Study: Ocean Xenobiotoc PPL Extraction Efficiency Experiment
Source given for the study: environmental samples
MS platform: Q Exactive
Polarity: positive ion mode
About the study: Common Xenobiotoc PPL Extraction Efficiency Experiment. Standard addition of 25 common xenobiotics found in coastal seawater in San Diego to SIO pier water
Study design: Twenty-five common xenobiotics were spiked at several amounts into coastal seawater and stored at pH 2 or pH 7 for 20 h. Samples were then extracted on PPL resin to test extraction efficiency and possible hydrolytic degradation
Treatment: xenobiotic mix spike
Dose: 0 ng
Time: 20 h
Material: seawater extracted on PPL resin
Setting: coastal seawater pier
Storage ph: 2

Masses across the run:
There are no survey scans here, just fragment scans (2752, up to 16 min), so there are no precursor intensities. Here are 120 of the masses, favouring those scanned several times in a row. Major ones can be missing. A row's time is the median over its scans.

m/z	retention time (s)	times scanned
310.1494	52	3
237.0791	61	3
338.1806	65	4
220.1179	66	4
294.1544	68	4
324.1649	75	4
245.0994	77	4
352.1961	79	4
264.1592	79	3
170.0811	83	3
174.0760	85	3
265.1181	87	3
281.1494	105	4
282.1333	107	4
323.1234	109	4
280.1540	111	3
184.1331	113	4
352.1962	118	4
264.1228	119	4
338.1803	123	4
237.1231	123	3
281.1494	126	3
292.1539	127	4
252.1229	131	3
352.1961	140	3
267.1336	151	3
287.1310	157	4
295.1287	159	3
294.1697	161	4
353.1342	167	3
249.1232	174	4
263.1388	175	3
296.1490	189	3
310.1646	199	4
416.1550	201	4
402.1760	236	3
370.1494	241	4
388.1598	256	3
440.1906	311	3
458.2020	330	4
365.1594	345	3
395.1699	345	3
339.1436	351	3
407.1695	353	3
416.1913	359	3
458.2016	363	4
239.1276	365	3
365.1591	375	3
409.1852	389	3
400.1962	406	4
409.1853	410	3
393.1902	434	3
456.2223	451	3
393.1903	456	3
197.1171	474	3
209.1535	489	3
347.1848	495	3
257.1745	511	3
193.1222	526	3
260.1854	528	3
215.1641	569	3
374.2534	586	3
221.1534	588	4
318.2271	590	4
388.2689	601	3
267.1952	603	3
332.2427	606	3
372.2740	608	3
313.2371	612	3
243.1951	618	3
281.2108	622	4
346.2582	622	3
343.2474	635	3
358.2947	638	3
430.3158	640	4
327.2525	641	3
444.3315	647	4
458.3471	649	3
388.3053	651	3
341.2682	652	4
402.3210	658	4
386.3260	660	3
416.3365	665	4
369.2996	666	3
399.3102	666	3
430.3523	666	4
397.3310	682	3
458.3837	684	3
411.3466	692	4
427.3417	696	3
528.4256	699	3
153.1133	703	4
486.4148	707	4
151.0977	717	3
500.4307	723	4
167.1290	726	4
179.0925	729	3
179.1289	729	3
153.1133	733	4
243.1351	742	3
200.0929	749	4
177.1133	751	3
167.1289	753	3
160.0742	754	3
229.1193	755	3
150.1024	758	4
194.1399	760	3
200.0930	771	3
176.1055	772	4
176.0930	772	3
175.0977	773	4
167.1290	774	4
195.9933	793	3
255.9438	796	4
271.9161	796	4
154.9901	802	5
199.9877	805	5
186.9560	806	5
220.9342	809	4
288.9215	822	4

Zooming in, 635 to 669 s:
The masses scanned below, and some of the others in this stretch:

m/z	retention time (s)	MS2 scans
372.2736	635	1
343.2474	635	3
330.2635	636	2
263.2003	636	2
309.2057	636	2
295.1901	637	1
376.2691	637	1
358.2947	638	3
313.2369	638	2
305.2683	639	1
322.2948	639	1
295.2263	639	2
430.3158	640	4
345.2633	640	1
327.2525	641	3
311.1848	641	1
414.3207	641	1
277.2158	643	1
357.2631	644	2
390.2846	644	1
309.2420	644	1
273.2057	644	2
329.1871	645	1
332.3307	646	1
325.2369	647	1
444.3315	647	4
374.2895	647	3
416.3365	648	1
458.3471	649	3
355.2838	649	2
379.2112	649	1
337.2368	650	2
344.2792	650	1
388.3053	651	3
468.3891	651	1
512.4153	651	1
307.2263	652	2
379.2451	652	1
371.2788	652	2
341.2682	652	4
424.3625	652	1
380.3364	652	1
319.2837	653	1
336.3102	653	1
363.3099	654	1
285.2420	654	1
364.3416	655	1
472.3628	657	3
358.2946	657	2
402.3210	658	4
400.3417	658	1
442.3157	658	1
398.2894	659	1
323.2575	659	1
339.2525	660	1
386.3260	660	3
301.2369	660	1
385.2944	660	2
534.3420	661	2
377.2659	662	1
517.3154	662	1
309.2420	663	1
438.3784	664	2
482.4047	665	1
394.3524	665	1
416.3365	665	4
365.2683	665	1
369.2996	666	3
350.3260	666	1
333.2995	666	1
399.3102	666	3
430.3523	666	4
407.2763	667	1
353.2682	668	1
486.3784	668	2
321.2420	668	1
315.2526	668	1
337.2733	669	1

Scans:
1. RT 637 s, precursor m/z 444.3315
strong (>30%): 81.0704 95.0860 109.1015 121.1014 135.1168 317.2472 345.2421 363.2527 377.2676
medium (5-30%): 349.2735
Ion C24H46NO6+, likely [M+NH4]+ of C24H42O6; structure open.
Peaks:
81.0704 C6H9+
95.0860 C7H11+
109.1015 C8H13+
121.1014 C9H13+
135.1168 C10H15+

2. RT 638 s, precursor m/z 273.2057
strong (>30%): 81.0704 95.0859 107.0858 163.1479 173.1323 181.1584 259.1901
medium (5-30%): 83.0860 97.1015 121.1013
Ion C15H29O4+, likely [M+H]+ of C15H28O4; structure open. Class: Fatty Acyls.
Possible structures for C15H28O4 [M+H]+ (probability):
Dimethyl brassylate, COC(=O)CCCCCCCCCCCC(=O)OC: 0.15
something else: 0.85
Peaks:
81.0704 C6H9+
83.0860 C6H11+
95.0859 C7H11+
97.1015 C7H13+
107.0858 C8H11+
121.1013 C9H13+
163.1479 C12H19+
173.1323 C13H17+
181.1584 C12H21O+

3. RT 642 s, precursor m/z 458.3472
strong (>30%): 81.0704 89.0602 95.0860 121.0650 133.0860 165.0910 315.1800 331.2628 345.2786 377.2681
Ion C25H48NO6+, likely [M+NH4]+ of C25H44O6; structure open.
Possible structures for C25H44O6 [M+NH4]+ (probability):
CCCCCCC(C)(C)c1ccc(OCCOCCOCCOCCOCCO)cc1: 0.15
CCCCCCCCCc1ccc(OCCOCCOCCOCCOCCO)cc1: 0.12
something else: 0.73
Peaks:
81.0704 C6H9+
95.0860 C7H11+
121.0650 C8H9O+
165.0910 C10H13O2+

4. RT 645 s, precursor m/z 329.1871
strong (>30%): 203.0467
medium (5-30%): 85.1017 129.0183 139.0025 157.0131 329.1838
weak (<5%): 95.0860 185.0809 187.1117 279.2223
Tentative composition C17H30O4P+.
Possible structures for C17H29O4P [M+H]+ (probability):
CCCCCCCCCc1ccc(OP(=O)(OC)OC)cc1 (in silico): 0.15
something else: 0.85
Peaks:
85.1017 C6H13+
203.0467 C8H12O4P+

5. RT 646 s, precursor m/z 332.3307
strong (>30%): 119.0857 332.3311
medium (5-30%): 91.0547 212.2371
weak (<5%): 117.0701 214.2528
[M]+ of C23H42N; probably dodecyl-[(4-ethylphenyl)methyl]-dimethylazanium, CCCCCCCCCCCC[N+](C)(C)Cc1ccc(CC)cc1 or a near isomer. Class: Benzene and substituted derivatives.
Peaks:
91.0547 C7H7+
119.0857 C9H11+
212.2371 C14H30N+
332.3311 C23H42N+ precursor

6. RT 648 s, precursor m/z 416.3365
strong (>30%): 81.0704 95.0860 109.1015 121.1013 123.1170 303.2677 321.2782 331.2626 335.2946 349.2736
Ion C23H46NO5+, likely [M+NH4]+ of C23H42O5; structure open.
Peaks:
81.0704 C6H9+
95.0860 C7H11+
109.1015 C8H13+
121.1013 C9H13+
123.1170 C9H15+
335.2946 C22H39O2+

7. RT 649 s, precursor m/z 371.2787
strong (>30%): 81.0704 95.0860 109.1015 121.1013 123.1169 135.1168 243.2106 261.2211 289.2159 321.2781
Ion C21H39O5+, likely [M+H]+ of C21H38O5; structure open. Class: Fatty Acyls.
Peaks:
81.0704 C6H9+
95.0860 C7H11+
109.1015 C8H13+
121.1013 C9H13+
123.1169 C9H15+
135.1168 C10H15+
243.2106 C18H27+
261.2211 C18H29O+

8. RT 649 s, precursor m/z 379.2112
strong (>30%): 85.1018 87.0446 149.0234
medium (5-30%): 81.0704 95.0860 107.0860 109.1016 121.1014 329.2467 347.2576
Ion C21H31O6+, likely [M+H]+ of C21H30O6; structure open.
Peaks:
81.0704 C6H9+
85.1018 C6H13+
87.0446 C4H7O2+
95.0860 C7H11+
107.0860 C8H11+
109.1016 C8H13+
121.1014 C9H13+
149.0234 C8H5O3+

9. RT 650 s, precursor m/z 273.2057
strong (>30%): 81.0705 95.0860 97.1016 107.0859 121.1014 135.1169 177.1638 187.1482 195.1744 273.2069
The ion is C15H29O4+. Class: Fatty Acyls.
Peaks:
81.0705 C6H9+
95.0860 C7H11+
97.1016 C7H13+
107.0859 C8H11+
121.1014 C9H13+
135.1169 C10H15+
177.1638 C13H21+
187.1482 C14H19+
195.1744 C13H23O+
273.2069 C15H29O4+ precursor

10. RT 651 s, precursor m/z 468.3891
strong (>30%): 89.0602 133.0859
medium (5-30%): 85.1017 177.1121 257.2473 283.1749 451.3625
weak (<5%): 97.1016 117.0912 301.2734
Ion C24H54NO7+, likely [M+NH4]+ of C24H50O7; structure open. Class: Organooxygen compounds.
Possible structures for C24H50O7 [M+NH4]+ (probability):
Hexaethylene glycol monododecyl ether, CCCCCCCCCCCCOCCOCCOCCOCCOCCOCCO: 0.38
CCCCCCCCCCC(C)OCCOCCOCCOCCOCCOCCO (in silico): 0.05
something else: 0.57
Peaks:
85.1017 C6H13+
257.2473 C16H33O2+

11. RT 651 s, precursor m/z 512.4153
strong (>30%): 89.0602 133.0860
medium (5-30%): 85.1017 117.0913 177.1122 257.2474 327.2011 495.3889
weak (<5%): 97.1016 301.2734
[M+NH4]+ of C26H54O8; probably Dodecylheptaglycol, CCCCCCCCCCCCOCCOCCOCCOCCOCCOCCOCCO or a near isomer. Class: Organooxygen compounds.
Peaks:
85.1017 C6H13+
89.0602 C4H9O2+
97.1016 C7H13+
117.0913 C6H13O2+
177.1122 C8H17O4+
257.2474 C16H33O2+

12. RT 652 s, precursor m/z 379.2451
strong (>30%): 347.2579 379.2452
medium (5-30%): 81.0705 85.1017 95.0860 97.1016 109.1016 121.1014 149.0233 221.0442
Ion C20H36NaO5+, likely [M+Na]+ of C20H36O5; structure open. This ion alone may not settle the call.
Peaks:
81.0705 C6H9+
85.1017 C6H13+
95.0860 C7H11+
97.1016 C7H13+
109.1016 C8H13+
121.1014 C9H13+
379.2452 C20H36NaO5+ precursor

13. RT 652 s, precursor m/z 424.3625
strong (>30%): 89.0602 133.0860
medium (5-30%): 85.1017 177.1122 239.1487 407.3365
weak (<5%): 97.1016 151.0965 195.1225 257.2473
[M+NH4]+ of C22H46O6; probably Laureth-5, CCCCCCCCCCCCOCCOCCOCCOCCOCCO or a near isomer. Class: Organooxygen compounds.
Peaks:
85.1017 C6H13+
151.0965 C6H15O4+
239.1487 C10H23O6+

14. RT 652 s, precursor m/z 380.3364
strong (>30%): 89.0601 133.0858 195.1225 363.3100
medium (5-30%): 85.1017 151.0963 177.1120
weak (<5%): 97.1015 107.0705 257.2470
[M+NH4]+ of C20H42O5; probably 3,6,9,12-Tetraoxatetracosan-1-ol, CCCCCCCCCCCCOCCOCCOCCOCCO or a near isomer. Class: Organooxygen compounds.
Peaks:
85.1017 C6H13+
107.0705 C4H11O3+
151.0963 C6H15O4+
195.1225 C8H19O5+

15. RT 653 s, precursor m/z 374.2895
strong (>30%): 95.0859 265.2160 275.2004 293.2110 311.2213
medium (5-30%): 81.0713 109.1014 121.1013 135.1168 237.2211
Elutes with scan 12, and together they fit one molecule, C20H36O5, as [M+Na]+ there and [M+NH4]+ here. The ion is then C20H40NO5+.
Peaks:
95.0859 C7H11+
109.1014 C8H13+
121.1013 C9H13+
135.1168 C10H15+
237.2211 C16H29O+
265.2160 C17H29O2+
275.2004 C18H27O2+
293.2110 C18H29O3+

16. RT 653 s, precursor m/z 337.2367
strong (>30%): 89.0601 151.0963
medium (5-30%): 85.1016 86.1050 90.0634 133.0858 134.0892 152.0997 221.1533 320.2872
Ion C20H33O4+, likely [M+H]+ of C20H32O4; structure open.
Peaks:
85.1016 C6H13+
151.0963 C6H15O4+
221.1533 C14H21O2+

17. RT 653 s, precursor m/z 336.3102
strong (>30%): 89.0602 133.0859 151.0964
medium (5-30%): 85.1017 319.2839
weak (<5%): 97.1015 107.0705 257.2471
[M+NH4]+ of C18H38O4; probably Triethylene Glycol Monododecyl Ether, CCCCCCCCCCCCOCCOCCOCCO or a near isomer. Class: Organooxygen compounds.
Peaks:
85.1017 C6H13+
107.0705 C4H11O3+
151.0964 C6H15O4+

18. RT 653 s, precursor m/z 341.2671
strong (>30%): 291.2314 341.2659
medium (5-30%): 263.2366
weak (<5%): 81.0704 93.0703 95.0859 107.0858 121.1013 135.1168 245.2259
By mass alone: 135.1168 C10H15+, 121.1013 C9H13+, 107.0858 C8H11+, 95.0859 C7H11+, 93.0703 C7H9+, 81.0704 C6H9+. No formula scored well. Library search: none.

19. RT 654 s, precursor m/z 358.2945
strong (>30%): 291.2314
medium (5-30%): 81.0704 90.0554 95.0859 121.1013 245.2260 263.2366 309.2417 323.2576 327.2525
The ion is C20H40NO4+.

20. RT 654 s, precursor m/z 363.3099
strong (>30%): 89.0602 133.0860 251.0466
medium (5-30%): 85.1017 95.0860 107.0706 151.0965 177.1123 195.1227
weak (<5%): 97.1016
Appears at about the same time as scan 14, and the two masses fit one molecule, C20H42O5, as [M+NH4]+ there and [M+H]+ here. [M+H]+ of C20H42O5; a weak lead is 3,6,9,12-Tetraoxatetracosan-1-ol, CCCCCCCCCCCCOCCOCCOCCOCCO or something close to it. Class: Organooxygen compounds.
Peaks:
85.1017 C6H13+
95.0860 C7H11+
97.1016 C7H13+
107.0706 C4H11O3+
151.0965 C6H15O4+
195.1227 C8H19O5+

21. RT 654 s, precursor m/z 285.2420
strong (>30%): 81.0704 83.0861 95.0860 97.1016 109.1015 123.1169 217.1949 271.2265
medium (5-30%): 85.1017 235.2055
Ion C17H33O3+, likely [M+H]+ of C17H32O3; structure open.
Possible structures for C17H32O3 [M+H]+ (probability):
methyl 12-oxohexadecanoate, CCCCC(=O)CCCCCCCCCCC(=O)OC: 0.10
methyl 11-oxohexadecanoate, CCCCCC(=O)CCCCCCCCCC(=O)OC: 0.03
something else: 0.87
Peaks:
81.0704 C6H9+
83.0861 C6H11+
85.1017 C6H13+
95.0860 C7H11+
97.1016 C7H13+
109.1015 C8H13+
123.1169 C9H15+
217.1949 C16H25+
235.2055 C16H27O+

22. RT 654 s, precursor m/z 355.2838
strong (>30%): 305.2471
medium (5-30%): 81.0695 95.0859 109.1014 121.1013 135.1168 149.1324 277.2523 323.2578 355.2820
The ion is C21H39O4+.

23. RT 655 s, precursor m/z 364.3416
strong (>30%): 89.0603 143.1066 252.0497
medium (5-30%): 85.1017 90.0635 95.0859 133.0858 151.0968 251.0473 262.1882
Ion C20H46NO4+, likely [M+NH4]+ of C20H42O4; structure open. Class: Organooxygen compounds. A better scan would help confirm this.
Possible structures for C20H42O4 [M+NH4]+ (probability):
2-[2-(2-tetradecoxyethoxy)ethoxy]ethanol, CCCCCCCCCCCCCCOCCOCCOCCO: 0.08
CCCCCCCCCCCCOCCOCC(C)OCC(C)O (in silico): 0.05
something else: 0.87
Peaks:
85.1017 C6H13+
95.0859 C7H11+
143.1066 C8H15O2+
151.0968 C6H15O4+

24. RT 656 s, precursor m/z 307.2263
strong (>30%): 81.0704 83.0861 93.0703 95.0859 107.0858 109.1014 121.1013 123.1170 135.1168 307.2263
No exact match. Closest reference: FA 18:2;O ([M+H-H2O]+ 279.2319), shifted by +27.9949 (+CO). Ion formula C19H31O3+. Treat the relationship as a lead only.
Peaks:
81.0704 C6H9+
83.0861 C6H11+
93.0703 C7H9+
95.0859 C7H11+
107.0858 C8H11+
109.1014 C8H13+
121.1013 C9H13+
123.1170 C9H15+
135.1168 C10H15+
307.2263 C19H31O3+ precursor

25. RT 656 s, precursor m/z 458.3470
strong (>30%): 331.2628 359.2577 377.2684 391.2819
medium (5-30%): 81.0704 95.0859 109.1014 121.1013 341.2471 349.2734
Ion C25H48NO6+, likely [M+NH4]+ of C25H44O6; structure open.

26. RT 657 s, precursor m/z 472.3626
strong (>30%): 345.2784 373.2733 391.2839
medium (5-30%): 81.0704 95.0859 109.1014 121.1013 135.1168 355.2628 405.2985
Ion C26H50NO6+, likely [M+NH4]+ of C26H46O6; structure open.

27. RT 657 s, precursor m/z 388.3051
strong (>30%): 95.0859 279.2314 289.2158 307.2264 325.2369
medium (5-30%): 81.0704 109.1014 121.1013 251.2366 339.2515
Appears at about the same time as scan 7, and the two masses fit one molecule, C21H38O5, as [M+H]+ there and [M+NH4]+ here. That would make the ion C21H42NO5+.

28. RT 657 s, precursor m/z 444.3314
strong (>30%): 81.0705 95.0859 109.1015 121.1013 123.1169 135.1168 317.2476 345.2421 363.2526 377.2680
Ion C24H46NO6+, likely [M+NH4]+ of C24H42O6; structure open.
Peaks:
81.0705 C6H9+
95.0859 C7H11+
109.1015 C8H13+
121.1013 C9H13+
123.1169 C9H15+
135.1168 C10H15+
317.2476 C21H33O2+

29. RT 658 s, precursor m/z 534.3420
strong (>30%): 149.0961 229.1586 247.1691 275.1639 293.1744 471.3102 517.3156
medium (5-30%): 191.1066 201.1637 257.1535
Ion C30H48NO7+, likely [M+NH4]+ of C30H44O7; structure open.

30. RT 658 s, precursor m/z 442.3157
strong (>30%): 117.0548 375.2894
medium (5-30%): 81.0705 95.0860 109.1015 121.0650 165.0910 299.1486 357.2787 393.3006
[M+NH4]+ of C24H40O6; a weak lead is CCCCCCCCCc1ccc(OCCOCCOCCOCC(=O)OC)cc1 or something close to it.
Possible structures for C24H40O6 [M+NH4]+ (probability):
CCCCCCCCCc1ccc(OCCOCCOCCOCC(=O)OC)cc1: 0.16
something else: 0.84
Peaks:
81.0705 C6H9+
95.0860 C7H11+
109.1015 C8H13+
117.0548 C5H9O3+
121.0650 C8H9O+
165.0910 C10H13O2+

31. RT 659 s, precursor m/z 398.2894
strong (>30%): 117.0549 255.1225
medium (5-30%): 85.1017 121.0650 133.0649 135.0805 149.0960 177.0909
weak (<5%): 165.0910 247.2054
Ion C22H40NO5+, likely [M+NH4]+ of C22H36O5; structure open. Class: Phenol ethers.
Peaks:
85.1017 C6H13+
117.0549 C5H9O3+
121.0650 C8H9O+
133.0649 C9H9O+
135.0805 C9H11O+
149.0960 C10H13O+
177.0909 C11H13O2+
247.2054 C17H27O+
255.1225 C13H19O5+

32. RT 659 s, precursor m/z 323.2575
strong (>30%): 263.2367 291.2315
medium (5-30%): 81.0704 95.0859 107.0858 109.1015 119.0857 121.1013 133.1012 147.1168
The ion is C20H35O3+.

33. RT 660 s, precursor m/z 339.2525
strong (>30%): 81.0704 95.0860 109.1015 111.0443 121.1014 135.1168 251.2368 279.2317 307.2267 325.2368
The ion is C20H35O4+.
Peaks:
81.0704 C6H9+
95.0860 C7H11+
109.1015 C8H13+
111.0443 C6H7O2+
121.1014 C9H13+
135.1168 C10H15+
251.2368 C17H31O+
279.2317 C18H31O2+
307.2267 C19H31O3+

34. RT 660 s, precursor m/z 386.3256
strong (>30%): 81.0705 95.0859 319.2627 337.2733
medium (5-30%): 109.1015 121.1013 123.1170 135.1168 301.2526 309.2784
Ion C22H44NO4+, likely [M+NH4]+ of C22H40O4; structure open. Class: Fatty Acyls.
Peaks:
81.0705 C6H9+
95.0859 C7H11+
109.1015 C8H13+
121.1013 C9H13+
123.1170 C9H15+
135.1168 C10H15+
301.2526 C21H33O+

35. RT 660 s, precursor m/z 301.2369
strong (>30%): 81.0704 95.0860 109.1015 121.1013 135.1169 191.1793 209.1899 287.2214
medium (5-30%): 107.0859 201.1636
Ion C17H33O4+, likely [M+H]+ of C17H32O4; structure open. Class: Fatty Acyls.
Possible structures for C17H32O4 [M+H]+ (probability):
Dimethyl Pentadecanedioate, COC(=O)CCCCCCCCCCCCCC(=O)OC: 0.15
something else: 0.85
Peaks:
81.0704 C6H9+
95.0860 C7H11+
107.0859 C8H11+
109.1015 C8H13+
121.1013 C9H13+
135.1169 C10H15+
191.1793 C14H23+
201.1636 C15H21+
209.1899 C14H25O+

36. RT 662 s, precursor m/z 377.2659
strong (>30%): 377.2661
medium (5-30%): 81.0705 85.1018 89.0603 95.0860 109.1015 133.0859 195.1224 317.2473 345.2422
A weak lead: FA 20:2;O2 methyl ester, C21H38O4, [M+Na]+. This ion alone may not settle the call.
Peaks:
81.0705 C6H9+
85.1018 C6H13+
95.0860 C7H11+
109.1015 C8H13+
377.2661 C21H38NaO4+ precursor

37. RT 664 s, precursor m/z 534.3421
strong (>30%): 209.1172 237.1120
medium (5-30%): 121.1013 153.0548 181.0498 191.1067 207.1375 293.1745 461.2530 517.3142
Ion C30H48NO7+, likely [M+NH4]+ of C30H44O7; structure open.
Peaks:
121.1013 C9H13+
153.0548 C8H9O3+
181.0498 C9H9O4+
191.1067 C12H15O2+
207.1375 C13H19O2+
209.1172 C12H17O3+
237.1120 C13H17O4+

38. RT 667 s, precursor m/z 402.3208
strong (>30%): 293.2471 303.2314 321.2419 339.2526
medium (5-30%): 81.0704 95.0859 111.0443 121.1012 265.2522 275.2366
Ion C22H44NO5+, likely [M+NH4]+ of C22H40O5; structure open.

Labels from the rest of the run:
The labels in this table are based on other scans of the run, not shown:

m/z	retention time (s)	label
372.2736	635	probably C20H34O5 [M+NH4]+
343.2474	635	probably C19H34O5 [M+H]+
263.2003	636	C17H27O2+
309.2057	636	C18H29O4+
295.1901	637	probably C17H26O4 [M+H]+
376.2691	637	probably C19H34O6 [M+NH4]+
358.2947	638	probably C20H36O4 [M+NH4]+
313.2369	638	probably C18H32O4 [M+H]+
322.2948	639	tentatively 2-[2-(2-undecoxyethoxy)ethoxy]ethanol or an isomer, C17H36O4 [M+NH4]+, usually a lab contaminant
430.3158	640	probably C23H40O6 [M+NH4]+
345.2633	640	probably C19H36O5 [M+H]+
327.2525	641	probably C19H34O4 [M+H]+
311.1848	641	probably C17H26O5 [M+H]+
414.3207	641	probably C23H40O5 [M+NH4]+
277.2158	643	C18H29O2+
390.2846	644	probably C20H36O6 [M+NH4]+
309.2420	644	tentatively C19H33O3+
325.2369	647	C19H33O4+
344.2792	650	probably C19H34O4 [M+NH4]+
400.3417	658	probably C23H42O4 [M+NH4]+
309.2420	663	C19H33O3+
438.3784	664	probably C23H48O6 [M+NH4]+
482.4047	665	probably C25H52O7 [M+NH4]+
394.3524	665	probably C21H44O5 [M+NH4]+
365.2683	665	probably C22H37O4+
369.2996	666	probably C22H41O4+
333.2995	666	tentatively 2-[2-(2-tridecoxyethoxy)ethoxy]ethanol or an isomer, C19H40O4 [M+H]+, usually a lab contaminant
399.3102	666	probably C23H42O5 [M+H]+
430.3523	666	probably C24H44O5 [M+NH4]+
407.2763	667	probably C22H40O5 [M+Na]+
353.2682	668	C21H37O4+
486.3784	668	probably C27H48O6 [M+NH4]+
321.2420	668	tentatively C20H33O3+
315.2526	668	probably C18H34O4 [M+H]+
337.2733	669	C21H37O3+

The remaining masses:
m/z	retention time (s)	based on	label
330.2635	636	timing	probably [M+NH4]+ of the molecule that gives 313.2369 (C18H32O4)
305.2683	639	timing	probably [M+H]+ of the molecule that gives 322.2948 (tentatively 2-[2-(2-undecoxyethoxy)ethoxy]ethanol or an isomer), usually a lab contaminant
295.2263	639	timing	probably [M+H-H2O]+ of the molecule that gives 313.2369 (C18H32O4)
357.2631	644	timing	probably [M+H]+ of the molecule that gives 374.2895 (C20H36O5)
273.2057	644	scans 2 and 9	probably C15H28O4 [M+H]+
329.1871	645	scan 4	tentatively C17H30O4P+
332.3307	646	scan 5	likely dodecyl-[(4-ethylphenyl)methyl]-dimethylazanium or an isomer, C23H42N [M]+, usually a lab contaminant
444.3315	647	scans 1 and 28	probably C24H42O6 [M+NH4]+
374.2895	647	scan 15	probably C20H36O5 [M+NH4]+
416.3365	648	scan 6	probably C23H42O5 [M+NH4]+
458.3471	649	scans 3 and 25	probably C25H44O6 [M+NH4]+
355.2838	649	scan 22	probably C21H39O4+
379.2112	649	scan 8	probably C21H30O6 [M+H]+
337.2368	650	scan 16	probably C20H32O4 [M+H]+
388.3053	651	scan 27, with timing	probably [M+NH4]+ of the molecule that gives 371.2788 (C21H38O5)
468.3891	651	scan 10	probably C24H50O7 [M+NH4]+, in a PEG-type series, so probably a contaminant
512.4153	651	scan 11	likely Dodecylheptaglycol or an isomer, C26H54O8 [M+NH4]+, usually a lab contaminant
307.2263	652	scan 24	C19H31O3+
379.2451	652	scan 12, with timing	probably [M+Na]+ of the molecule that gives 374.2895 (C20H36O5)
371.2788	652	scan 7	probably C21H38O5 [M+H]+
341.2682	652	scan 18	unlabelled
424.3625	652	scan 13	likely Laureth-5 or an isomer, C22H46O6 [M+NH4]+, usually a lab contaminant
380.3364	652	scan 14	likely 3,6,9,12-Tetraoxatetracosan-1-ol or an isomer, C20H42O5 [M+NH4]+, usually a lab contaminant
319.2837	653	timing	probably [M+H]+ of the molecule that gives 336.3102 (likely Triethylene Glycol Monododecyl Ether or an isomer), usually a lab contaminant
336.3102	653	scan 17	likely Triethylene Glycol Monododecyl Ether or an isomer, C18H38O4 [M+NH4]+, usually a lab contaminant
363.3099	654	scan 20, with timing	probably [M+H]+ of the molecule that gives 380.3364 (likely 3,6,9,12-Tetraoxatetracosan-1-ol or an isomer), usually a lab contaminant
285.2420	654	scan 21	probably C17H32O3 [M+H]+
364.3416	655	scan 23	probably C20H42O4 [M+NH4]+, in a PEG-type series, so probably a contaminant
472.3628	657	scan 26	probably C26H46O6 [M+NH4]+
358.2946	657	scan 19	probably C20H40NO4+
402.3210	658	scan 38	probably C22H40O5 [M+NH4]+
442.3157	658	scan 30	tentatively CCCCCCCCCc1ccc(OCCOCCOCCOCC(=O)OC)cc1 or an isomer, C24H40O6 [M+NH4]+, usually a lab contaminant
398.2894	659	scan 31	probably C22H36O5 [M+NH4]+
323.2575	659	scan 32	probably C20H35O3+
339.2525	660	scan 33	C20H35O4+
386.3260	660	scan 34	probably C22H40O4 [M+NH4]+
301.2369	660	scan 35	probably C17H32O4 [M+H]+
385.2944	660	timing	probably [M+H]+ of the molecule that gives 402.3210 (C22H40O5)
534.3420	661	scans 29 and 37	probably C30H44O7 [M+NH4]+
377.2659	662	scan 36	tentatively FA 20:2;O2 methyl ester, C21H38O4 [M+Na]+
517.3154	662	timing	probably [M+H]+ of the molecule that gives 534.3420 (C30H44O7)
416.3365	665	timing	probably [M+NH4]+ of the molecule that gives 399.3102 (C23H42O5)
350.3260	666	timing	probably [M+NH4]+ of the molecule that gives 333.2995 (tentatively 2-[2-(2-tridecoxyethoxy)ethoxy]ethanol or an isomer), usually a lab contaminant

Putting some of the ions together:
- At 638 s, 3 masses probably come from one molecule, C18H32O4: 313.2369 [M+H]+, 330.2635 [M+NH4]+ and 295.2263 [M+H-H2O]+.
- At 639 s, 2 masses probably come from one molecule, tentatively 2-[2-(2-undecoxyethoxy)ethoxy]ethanol or an isomer (C17H36O4), usually a lab contaminant: 322.2948 [M+NH4]+ and 305.2683 [M+H]+.
- At 647 s, 3 masses probably come from one molecule, C20H36O5: 374.2895 [M+NH4]+, 357.2631 [M+H]+ and 379.2451 [M+Na]+.
- At 652 s, 2 masses probably come from one molecule, C21H38O5: 371.2788 [M+H]+ and 388.3053 [M+NH4]+.
- At 652 s, 2 masses probably come from one molecule, likely 3,6,9,12-Tetraoxatetracosan-1-ol or an isomer (C20H42O5), usually a lab contaminant: 380.3364 [M+NH4]+ and 363.3099 [M+H]+.
- At 653 s, 2 masses probably come from one molecule, likely Triethylene Glycol Monododecyl Ether or an isomer (C18H38O4), usually a lab contaminant: 336.3102 [M+NH4]+ and 319.2837 [M+H]+.
- At 658 s, 2 masses probably come from one molecule, C22H40O5: 402.3210 [M+NH4]+ and 385.2944 [M+H]+.
- At 661 s, 2 masses probably come from one molecule, C30H44O7: 534.3420 [M+NH4]+ and 517.3154 [M+H]+.
- At 666 s, 2 masses probably come from one molecule, tentatively 2-[2-(2-tridecoxyethoxy)ethoxy]ethanol or an isomer (C19H40O4), usually a lab contaminant: 333.2995 [M+H]+ and 350.3260 [M+NH4]+.
- At 666 s, 2 masses probably come from one molecule, C23H42O5: 399.3102 [M+H]+ and 416.3365 [M+NH4]+.